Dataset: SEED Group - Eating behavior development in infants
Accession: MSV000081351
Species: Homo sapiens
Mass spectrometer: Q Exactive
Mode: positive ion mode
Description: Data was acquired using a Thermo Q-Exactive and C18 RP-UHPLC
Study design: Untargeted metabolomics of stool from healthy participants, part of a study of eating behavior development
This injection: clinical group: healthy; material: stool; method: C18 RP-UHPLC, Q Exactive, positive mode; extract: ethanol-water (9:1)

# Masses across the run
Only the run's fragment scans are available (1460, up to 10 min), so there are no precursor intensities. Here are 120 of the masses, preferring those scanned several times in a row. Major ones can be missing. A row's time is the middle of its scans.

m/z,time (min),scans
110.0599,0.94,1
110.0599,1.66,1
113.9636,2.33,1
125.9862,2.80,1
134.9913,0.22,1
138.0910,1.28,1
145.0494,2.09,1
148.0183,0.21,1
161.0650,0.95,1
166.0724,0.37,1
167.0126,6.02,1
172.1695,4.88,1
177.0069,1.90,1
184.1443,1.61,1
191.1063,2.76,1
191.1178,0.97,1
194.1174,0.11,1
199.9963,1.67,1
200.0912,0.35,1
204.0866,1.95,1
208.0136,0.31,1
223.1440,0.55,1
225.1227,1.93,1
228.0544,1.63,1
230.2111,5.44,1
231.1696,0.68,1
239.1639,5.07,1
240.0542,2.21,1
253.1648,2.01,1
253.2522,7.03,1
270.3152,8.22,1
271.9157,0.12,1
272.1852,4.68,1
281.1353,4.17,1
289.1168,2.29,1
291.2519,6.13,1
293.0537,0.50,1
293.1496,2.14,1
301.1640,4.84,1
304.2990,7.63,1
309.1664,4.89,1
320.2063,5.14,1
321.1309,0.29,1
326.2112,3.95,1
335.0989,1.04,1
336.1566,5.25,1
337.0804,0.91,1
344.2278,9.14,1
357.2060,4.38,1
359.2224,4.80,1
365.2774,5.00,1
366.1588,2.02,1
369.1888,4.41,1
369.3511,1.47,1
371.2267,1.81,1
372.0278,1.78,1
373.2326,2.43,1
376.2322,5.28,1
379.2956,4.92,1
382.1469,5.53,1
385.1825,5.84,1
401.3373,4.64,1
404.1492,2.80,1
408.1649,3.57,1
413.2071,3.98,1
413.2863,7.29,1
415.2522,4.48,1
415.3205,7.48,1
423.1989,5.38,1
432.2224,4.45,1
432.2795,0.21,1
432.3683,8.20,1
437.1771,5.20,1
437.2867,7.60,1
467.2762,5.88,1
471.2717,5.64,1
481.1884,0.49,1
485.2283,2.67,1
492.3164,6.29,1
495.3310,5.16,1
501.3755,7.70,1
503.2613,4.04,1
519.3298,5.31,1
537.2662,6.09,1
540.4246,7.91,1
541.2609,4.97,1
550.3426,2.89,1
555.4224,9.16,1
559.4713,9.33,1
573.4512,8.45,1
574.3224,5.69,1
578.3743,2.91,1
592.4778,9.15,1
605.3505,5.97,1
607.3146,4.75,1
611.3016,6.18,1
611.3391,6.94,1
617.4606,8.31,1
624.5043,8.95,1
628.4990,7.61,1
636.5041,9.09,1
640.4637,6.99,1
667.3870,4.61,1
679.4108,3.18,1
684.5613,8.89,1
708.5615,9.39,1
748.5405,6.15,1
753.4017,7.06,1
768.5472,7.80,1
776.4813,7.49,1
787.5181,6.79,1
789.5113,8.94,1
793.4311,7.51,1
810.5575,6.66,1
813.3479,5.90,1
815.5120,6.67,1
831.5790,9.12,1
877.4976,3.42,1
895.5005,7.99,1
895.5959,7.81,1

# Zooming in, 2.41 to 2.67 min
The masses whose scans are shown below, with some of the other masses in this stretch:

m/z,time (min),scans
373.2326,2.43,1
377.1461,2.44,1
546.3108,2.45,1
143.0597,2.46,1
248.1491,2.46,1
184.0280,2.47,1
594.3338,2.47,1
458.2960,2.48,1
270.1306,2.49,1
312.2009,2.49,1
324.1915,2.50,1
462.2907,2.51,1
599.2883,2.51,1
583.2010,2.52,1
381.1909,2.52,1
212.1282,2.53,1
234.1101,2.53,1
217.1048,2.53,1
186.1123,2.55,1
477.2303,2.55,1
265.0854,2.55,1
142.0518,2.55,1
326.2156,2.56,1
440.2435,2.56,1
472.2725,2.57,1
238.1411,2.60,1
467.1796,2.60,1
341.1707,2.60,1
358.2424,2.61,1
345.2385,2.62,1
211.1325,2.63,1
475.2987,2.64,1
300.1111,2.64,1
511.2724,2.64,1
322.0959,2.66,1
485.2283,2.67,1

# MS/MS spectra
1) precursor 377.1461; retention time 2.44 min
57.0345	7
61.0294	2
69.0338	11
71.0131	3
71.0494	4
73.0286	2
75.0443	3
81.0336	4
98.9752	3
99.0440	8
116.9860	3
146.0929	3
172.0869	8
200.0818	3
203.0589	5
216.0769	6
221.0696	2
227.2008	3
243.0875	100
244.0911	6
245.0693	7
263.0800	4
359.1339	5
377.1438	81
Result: Riboflavin, C17H20N4O6, [M+H]+, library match (level 2). SMILES Cc1cc2nc3c(=O)[nH]c(=O)nc-3n(CC(O)C(O)C(O)CO)c2cc1C.
Peak assignments: 61.0294 C2H5O2+; 69.0338 C4H5O+; 71.0131 C3H3O2+; 71.0494 C4H7O+; 73.0286 C3H5O2+; 75.0443 C3H7O2+; 81.0336 C5H5O+; 99.0440 C5H7O2+; 172.0869 C10H10N3+; 200.0818 C11H10N3O+; 216.0769 C11H10N3O2+; 359.1339 C17H19N4O5+ (loss of H2O); 377.1438 C17H21N4O6+ (precursor)

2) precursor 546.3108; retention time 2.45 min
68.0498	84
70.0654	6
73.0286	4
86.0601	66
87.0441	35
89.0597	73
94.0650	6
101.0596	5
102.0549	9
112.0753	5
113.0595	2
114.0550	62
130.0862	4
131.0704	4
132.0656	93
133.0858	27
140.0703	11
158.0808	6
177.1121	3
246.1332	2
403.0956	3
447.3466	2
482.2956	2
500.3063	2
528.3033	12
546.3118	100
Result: Tentative formulas, best first: C23H48NO13+ 0.14. By mass alone: 132.0656 C5H10NO3+, 114.0550 C5H8NO2+, 102.0549 C4H8NO2+, 94.0650 C6H8N+, 89.0597 C4H9O2+, 87.0441 C4H7O2+, 86.0601 C4H8NO+, 70.0654 C4H8N+, 68.0498 C4H6N+. Possible markers: 89.0597 (polyethylene glycol unit).

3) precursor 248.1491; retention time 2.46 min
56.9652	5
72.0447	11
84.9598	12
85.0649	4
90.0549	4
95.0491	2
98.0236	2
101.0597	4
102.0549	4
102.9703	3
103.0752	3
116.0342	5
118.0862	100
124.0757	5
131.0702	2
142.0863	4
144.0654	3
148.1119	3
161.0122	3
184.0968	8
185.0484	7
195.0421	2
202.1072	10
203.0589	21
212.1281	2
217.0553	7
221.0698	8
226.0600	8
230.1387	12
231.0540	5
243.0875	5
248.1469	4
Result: [M+H]+ of C11H21NO5, probably CCOC(=O)CCNC(=O)C(O)C(C)(C)CO. Estimated probability 0.72. Likely class: Carboxylic acids and derivatives.
Ranked candidates for C11H21NO5 [M+H]+: CCOC(=O)CCNC(=O)C(O)C(C)(C)CO (0.72); none of these (0.28)
Peak assignments: 72.0447 C3H6NO+; 85.0649 C5H9O+; 101.0597 C5H9O2+; 102.0549 C4H8NO2+; 116.0342 C4H6NO3+; 118.0862 C5H12NO2+ from *NCCC(=O)OCC; 124.0757 C7H10NO+; 184.0968 C9H14NO3+; 202.1072 C9H16NO4+ (loss of C2H6O); 230.1387 C11H20NO4+ (loss of H2O); 248.1469 C11H22NO5+ (precursor)

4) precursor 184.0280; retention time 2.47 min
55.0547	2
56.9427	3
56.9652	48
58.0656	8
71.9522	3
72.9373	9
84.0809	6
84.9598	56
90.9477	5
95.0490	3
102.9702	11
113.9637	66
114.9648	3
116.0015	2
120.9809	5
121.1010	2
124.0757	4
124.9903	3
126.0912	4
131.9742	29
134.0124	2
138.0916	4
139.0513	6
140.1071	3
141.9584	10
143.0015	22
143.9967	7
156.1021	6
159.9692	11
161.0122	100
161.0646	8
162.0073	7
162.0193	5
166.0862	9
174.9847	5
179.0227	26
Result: By mass alone: 58.0656 C3H8N+.

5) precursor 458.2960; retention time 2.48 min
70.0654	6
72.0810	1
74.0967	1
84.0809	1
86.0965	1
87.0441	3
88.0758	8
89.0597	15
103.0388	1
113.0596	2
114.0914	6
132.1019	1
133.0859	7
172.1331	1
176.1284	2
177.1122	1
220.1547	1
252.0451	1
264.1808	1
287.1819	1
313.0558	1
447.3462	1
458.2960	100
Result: Tentative composition C20H44NO10+. Estimated probability 0.51.
Ranked candidates for C20H43NO10 [M+H]+: NCCOCCOCCOCCOCCOCCOCCOCCOCCOCCO (0.11); OCCOCCOCCOCCNCCOCCOCCOCCOCCOCCO (0.07); none of these (0.82)
Peak assignments: 70.0654 C4H8N+; 72.0810 C4H10N+; 74.0967 C4H12N+; 84.0809 C5H10N+; 87.0441 C4H7O2+; 88.0758 C4H10NO+; 89.0597 C4H9O2+; 103.0388 C4H7O3+; 113.0596 C6H9O2+; 114.0914 C6H12NO+; 132.1019 C6H14NO2+; 172.1331 C9H18NO2+; 176.1284 C8H18NO3+; 177.1122 C8H17O4+; 220.1547 C10H22NO4+; 264.1808 C12H26NO5+; 458.2960 C20H44NO10+ (precursor)

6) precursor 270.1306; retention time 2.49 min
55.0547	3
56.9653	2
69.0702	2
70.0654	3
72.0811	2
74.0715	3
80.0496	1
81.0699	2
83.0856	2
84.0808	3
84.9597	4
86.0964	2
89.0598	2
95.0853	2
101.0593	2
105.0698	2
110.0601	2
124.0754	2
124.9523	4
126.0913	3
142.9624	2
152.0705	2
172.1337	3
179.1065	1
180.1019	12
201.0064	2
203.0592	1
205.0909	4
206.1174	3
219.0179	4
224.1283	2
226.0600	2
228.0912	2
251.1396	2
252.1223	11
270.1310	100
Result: Elutes with scan 3, and the two masses fit one molecule, C11H21NO5, as [M+H]+ there and [M+Na]+ here. The ion is then C11H21NNaO5+.
Peak assignments: 55.0547 C4H7+; 69.0702 C5H9+; 70.0654 C4H8N+; 72.0811 C4H10N+; 80.0496 C5H6N+; 81.0699 C6H9+; 83.0856 C6H11+; 84.0808 C5H10N+; 86.0964 C5H12N+; 89.0598 C4H9O2+; 95.0853 C7H11+; 101.0593 C5H9O2+; 105.0698 C8H9+; 110.0601 C6H8NO+; 124.0754 C7H10NO+; 126.0913 C7H12NO+; 152.0705 C8H10NO2+; 172.1337 C9H18NO2+ (loss of C2H3NaO3); 179.1065 C11H15O2+; 180.1019 C10H14NO2+; 270.1310 C11H21NNaO5+ (precursor)

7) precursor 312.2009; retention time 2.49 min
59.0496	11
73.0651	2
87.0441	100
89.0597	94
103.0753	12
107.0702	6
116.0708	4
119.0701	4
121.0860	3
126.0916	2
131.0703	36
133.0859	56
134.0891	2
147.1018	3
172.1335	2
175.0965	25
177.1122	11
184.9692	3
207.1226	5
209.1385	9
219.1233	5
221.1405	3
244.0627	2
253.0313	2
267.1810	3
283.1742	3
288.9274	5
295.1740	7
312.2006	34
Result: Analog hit: Hexaethylene glycol | OCCOCCOCCOCCOCCOCCO | [M+H]+ | delta +29.0265 | +CH3N. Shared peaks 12, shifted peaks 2. Likely C13H29NO7, observed as [M+H]+. The link is tentative.
Peak assignments: 59.0496 C3H7O+; 73.0651 C4H9O+; 87.0441 C4H7O2+; 89.0597 C4H9O2+; 103.0753 C5H11O2+; 116.0708 C5H10NO2+; 131.0703 C6H11O3+; 177.1122 C8H17O4+; 283.1742 C12H27O7+ (loss of CH3N); 312.2006 C13H30NO7+ (precursor)

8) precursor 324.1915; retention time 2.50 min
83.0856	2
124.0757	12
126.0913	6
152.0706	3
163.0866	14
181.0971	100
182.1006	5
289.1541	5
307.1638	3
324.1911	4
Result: Ion formula C16H26N3O4+; adduct and structure open. This scan alone may not settle the call. Estimated probability 0.97.
Peak assignments: 124.0757 C7H10NO+; 126.0913 C7H12NO+; 163.0866 C9H11N2O+; 181.0971 C9H13N2O2+; 289.1541 C16H21N2O3+ (loss of H2O + NH3); 324.1911 C16H26N3O4+ (precursor)

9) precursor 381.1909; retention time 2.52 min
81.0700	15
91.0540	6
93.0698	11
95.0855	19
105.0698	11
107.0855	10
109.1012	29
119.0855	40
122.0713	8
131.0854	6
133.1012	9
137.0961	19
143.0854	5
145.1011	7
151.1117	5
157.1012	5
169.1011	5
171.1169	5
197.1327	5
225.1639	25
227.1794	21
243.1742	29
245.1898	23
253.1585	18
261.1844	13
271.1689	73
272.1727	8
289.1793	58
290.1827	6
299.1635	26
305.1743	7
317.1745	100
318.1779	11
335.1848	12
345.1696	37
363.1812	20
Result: Ion C20H29O7+, likely [M+H]+ of C20H28O7; structure open. Estimated probability 0.83.
Peak assignments: 81.0700 C6H9+; 91.0540 C7H7+; 93.0698 C7H9+; 95.0855 C7H11+; 105.0698 C8H9+; 107.0855 C8H11+; 109.1012 C8H13+; 119.0855 C9H11+; 131.0854 C10H11+; 137.0961 C9H13O+; 143.0854 C11H11+; 145.1011 C11H13+; 151.1117 C10H15O+; 157.1012 C12H13+; 169.1011 C13H13+; 171.1169 C13H15+; 197.1327 C15H17+; 225.1639 C17H21+; 227.1794 C17H23+; 243.1742 C17H23O+; 245.1898 C17H25O+; 253.1585 C18H21O+; 261.1844 C17H25O2+; 271.1689 C18H23O2+; 289.1793 C18H25O3+ (loss of C2H4O4); 299.1635 C19H23O3+; 305.1743 C18H25O4+ (loss of C2H4O3); 317.1745 C19H25O4+ (loss of CH2O2 + H2O); 335.1848 C19H27O5+ (loss of CH2O2); 345.1696 C20H25O5+ (loss of 2 H2O); 363.1812 C20H27O6+ (loss of H2O)

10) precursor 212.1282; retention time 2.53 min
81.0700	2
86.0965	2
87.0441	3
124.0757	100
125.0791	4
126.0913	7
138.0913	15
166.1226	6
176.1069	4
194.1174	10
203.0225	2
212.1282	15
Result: Appears at about the same time as scan 3, and together they fit one molecule, C11H21NO5, as [M+H]+ there and [M+H-2H2O]+ here. That would make the ion C11H18NO3+.
Peak assignments: 124.0757 C7H10NO+ (loss of C4H8O2); 126.0913 C7H12NO+ (loss of C4H6O2); 138.0913 C8H12NO+ (loss of C3H6O2); 166.1226 C10H16NO+ (loss of CH2O2); 176.1069 C11H14NO+ (loss of 2 H2O); 194.1174 C11H16NO2+ (loss of H2O); 212.1282 C11H18NO3+ (precursor)

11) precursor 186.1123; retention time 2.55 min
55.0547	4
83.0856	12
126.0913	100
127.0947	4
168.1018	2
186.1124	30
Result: Ion formula C9H16NO3+; adduct and structure open. Estimated probability 0.99.
Peak assignments: 55.0547 C4H7+; 83.0856 C6H11+; 126.0913 C7H12NO+ (loss of C2H4O2); 186.1124 C9H16NO3+ (precursor)

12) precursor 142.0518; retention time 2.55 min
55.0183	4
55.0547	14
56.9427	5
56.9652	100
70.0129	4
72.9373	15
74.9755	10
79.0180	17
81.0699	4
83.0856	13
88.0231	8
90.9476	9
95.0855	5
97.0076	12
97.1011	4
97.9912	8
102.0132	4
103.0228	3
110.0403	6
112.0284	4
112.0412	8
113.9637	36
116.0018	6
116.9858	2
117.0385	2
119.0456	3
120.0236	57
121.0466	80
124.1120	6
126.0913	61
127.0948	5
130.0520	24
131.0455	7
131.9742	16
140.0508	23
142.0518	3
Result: By mass alone: 79.0180 C5H3O+, 55.0547 C4H7+.

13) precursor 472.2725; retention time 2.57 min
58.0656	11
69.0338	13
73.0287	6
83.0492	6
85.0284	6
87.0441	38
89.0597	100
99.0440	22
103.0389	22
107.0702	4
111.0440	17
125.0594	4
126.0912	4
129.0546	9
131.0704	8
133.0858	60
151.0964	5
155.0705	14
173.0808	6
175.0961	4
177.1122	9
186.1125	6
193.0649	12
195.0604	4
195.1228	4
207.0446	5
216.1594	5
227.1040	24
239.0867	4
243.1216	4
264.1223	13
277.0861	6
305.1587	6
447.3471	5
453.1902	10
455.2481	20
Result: Ion C20H42NO11+, likely [M+NH4]+ of C20H38O11; structure open. Estimated probability 0.92.
Peak assignments: 69.0338 C4H5O+; 73.0287 C3H5O2+; 83.0492 C5H7O+; 85.0284 C4H5O2+; 87.0441 C4H7O2+; 89.0597 C4H9O2+; 99.0440 C5H7O2+; 103.0389 C4H7O3+; 111.0440 C6H7O2+; 125.0594 C7H9O2+; 129.0546 C6H9O3+; 131.0704 C6H11O3+; 151.0964 C6H15O4+; 155.0705 C8H11O3+; 173.0808 C8H13O4+; 175.0961 C8H15O4+; 177.1122 C8H17O4+; 186.1125 C9H16NO3+; 193.0649 C14H9O+; 216.1594 C11H22NO3+; 243.1216 C12H19O5+; 455.2481 C20H39O11+ (loss of NH3)

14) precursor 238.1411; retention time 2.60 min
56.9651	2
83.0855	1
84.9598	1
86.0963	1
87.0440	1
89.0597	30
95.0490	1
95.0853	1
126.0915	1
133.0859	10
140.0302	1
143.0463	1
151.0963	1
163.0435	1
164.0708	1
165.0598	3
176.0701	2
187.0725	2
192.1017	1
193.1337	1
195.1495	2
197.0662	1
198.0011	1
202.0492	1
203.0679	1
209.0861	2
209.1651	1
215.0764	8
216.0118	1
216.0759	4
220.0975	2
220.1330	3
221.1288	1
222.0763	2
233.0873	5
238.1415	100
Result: Tentative composition C11H21NNaO3+. Estimated probability 0.71.
Peak assignments: 126.0915 C7H12NO+; 238.1415 C11H21NNaO3+ (precursor)

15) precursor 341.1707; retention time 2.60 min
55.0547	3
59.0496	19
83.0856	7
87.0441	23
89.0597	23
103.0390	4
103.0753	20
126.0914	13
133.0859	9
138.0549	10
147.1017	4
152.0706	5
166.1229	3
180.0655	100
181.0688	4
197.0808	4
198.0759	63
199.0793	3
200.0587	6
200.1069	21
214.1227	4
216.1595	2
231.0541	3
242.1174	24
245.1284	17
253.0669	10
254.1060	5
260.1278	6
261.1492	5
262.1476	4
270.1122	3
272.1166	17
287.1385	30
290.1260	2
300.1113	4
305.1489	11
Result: Tentative composition C16H25N2O6+. Estimated probability 0.77.
Peak assignments: 59.0496 C3H7O+; 83.0856 C6H11+; 87.0441 C4H7O2+; 89.0597 C4H9O2+; 103.0390 C4H7O3+; 103.0753 C5H11O2+; 126.0914 C7H12NO+; 138.0549 C7H8NO2+; 152.0706 C8H10NO2+; 180.0655 C9H10NO3+; 198.0759 C9H12NO4+; 200.1069 C13H14NO+; 242.1174 C15H16NO2+; 245.1284 C14H17N2O2+; 260.1278 C15H18NO3+; 272.1166 C15H16N2O3+•; 287.1385 C16H19N2O3+ (loss of 3 H2O); 305.1489 C16H21N2O4+ (loss of 2 H2O)

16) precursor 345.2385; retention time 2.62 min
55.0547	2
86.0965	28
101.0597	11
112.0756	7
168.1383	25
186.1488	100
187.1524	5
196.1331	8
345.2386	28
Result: Ion C17H33N2O5+, likely [M+H]+ of C17H32N2O5; structure open. Estimated probability 0.79.
Peak assignments: 86.0965 C5H12N+; 101.0597 C5H9O2+; 112.0756 C6H10NO+; 168.1383 C10H18NO+; 186.1488 C10H20NO2+; 196.1331 C11H18NO2+; 345.2386 C17H33N2O5+ (precursor)

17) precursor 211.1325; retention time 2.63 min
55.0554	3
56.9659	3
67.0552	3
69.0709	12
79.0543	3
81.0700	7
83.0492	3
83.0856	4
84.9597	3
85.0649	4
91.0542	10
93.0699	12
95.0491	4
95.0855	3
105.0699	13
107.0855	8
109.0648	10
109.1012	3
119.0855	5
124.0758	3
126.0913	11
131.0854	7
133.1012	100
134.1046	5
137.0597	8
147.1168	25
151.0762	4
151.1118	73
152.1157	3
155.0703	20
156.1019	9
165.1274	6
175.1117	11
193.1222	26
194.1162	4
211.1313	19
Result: [M+H]+ of Jasmonic acid (C12H18O3); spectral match. CCC=CCC1C(=O)CCC1CC(=O)O Stereochemistry is not determined.
Peak assignments: 69.0709 C5H9+ from *CC=CCC; 79.0543 C6H7+; 81.0700 C6H9+; 83.0492 C5H7O+; 85.0649 C5H9O+; 91.0542 C7H7+; 93.0699 C7H9+; 95.0491 C6H7O+; 95.0855 C7H11+; 105.0699 C8H9+; 107.0855 C8H11+; 109.0648 C7H9O+; 109.1012 C8H13+; 119.0855 C9H11+ (loss of C3H8O3); 131.0854 C10H11+; 137.0597 C8H9O2+ (loss of C4H10O); 147.1168 C11H15+ (loss of CH2O2 + H2O); 151.0762 C9H11O2+ (loss of C3H8O); 151.1118 C10H15O+ from *C1CCC(=O)C1CC=CCC; 155.0703 C8H11O3+ from *CC1C(=O)CCC1CC(=O)O; 165.1274 C11H17O+ (loss of CH2O2); 175.1117 C12H15O+ (loss of 2 H2O); 193.1222 C12H17O2+ (loss of H2O); 211.1313 C12H19O3+ (precursor)

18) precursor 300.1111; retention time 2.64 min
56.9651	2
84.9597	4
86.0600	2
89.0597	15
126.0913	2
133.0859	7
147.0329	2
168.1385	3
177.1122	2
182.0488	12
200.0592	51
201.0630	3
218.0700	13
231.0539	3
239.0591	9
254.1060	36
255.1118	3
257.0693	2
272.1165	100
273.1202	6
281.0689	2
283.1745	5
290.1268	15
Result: Tentative formulas, best first: C10H22NO7S+ 0.37. Losses from the precursor: CO to 272.1165, CH2O2 to 254.1060. By mass alone: 89.0597 C4H9O2+. Possible markers: 89.0597 (polyethylene glycol unit).

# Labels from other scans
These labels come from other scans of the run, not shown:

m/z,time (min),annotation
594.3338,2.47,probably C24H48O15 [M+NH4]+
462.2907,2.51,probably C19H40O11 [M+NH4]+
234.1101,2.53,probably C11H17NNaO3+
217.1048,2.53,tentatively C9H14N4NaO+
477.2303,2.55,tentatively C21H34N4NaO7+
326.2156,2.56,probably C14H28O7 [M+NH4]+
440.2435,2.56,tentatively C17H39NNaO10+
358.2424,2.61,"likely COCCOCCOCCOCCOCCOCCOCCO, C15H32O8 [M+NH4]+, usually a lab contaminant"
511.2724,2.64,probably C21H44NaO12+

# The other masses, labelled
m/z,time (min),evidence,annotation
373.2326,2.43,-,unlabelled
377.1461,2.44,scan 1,"putatively Riboflavin, C17H20N4O6 [M+H]+"
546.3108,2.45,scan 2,unlabelled
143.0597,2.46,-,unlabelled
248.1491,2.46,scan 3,"likely CCOC(=O)CCNC(=O)C(O)C(C)(C)CO, C11H21NO5 [M+H]+"
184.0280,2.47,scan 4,unlabelled
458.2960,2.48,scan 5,tentatively C20H44NO10+
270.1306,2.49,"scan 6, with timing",probably [M+Na]+ of the molecule that gives 248.1491 (likely CCOC(=O)CCNC(=O)C(O)C(C)(C)CO)
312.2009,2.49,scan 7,probably C13H29NO7 [M+H]+
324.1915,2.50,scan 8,probably C16H26N3O4+
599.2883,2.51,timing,probably [M+Na]+ of the molecule that gives 594.3338 (C24H48O15)
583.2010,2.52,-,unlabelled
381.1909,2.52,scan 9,probably C20H28O7 [M+H]+
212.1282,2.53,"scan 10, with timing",probably [M+H-2H2O]+ of the molecule that gives 248.1491 (likely CCOC(=O)CCNC(=O)C(O)C(C)(C)CO)
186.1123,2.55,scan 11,C9H16NO3+
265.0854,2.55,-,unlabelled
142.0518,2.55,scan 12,unlabelled
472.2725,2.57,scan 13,probably C20H38O11 [M+NH4]+
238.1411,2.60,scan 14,tentatively C11H21NNaO3+
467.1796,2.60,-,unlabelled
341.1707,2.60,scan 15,tentatively C16H25N2O6+
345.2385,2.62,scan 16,probably C17H32N2O5 [M+H]+
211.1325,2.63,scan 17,"putatively Jasmonic acid, C12H18O3 [M+H]+"
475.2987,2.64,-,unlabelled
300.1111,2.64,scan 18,unlabelled
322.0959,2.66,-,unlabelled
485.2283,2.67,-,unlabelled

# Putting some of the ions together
- At 2.46 min, 3 masses probably come from one molecule, likely CCOC(=O)CCNC(=O)C(O)C(C)(C)CO (C11H21NO5): 248.1491 [M+H]+, 270.1306 [M+Na]+ and 212.1282 [M+H-2H2O]+.
- At 2.47 min, 2 masses probably come from one molecule, C24H48O15: 594.3338 [M+NH4]+ and 599.2883 [M+Na]+.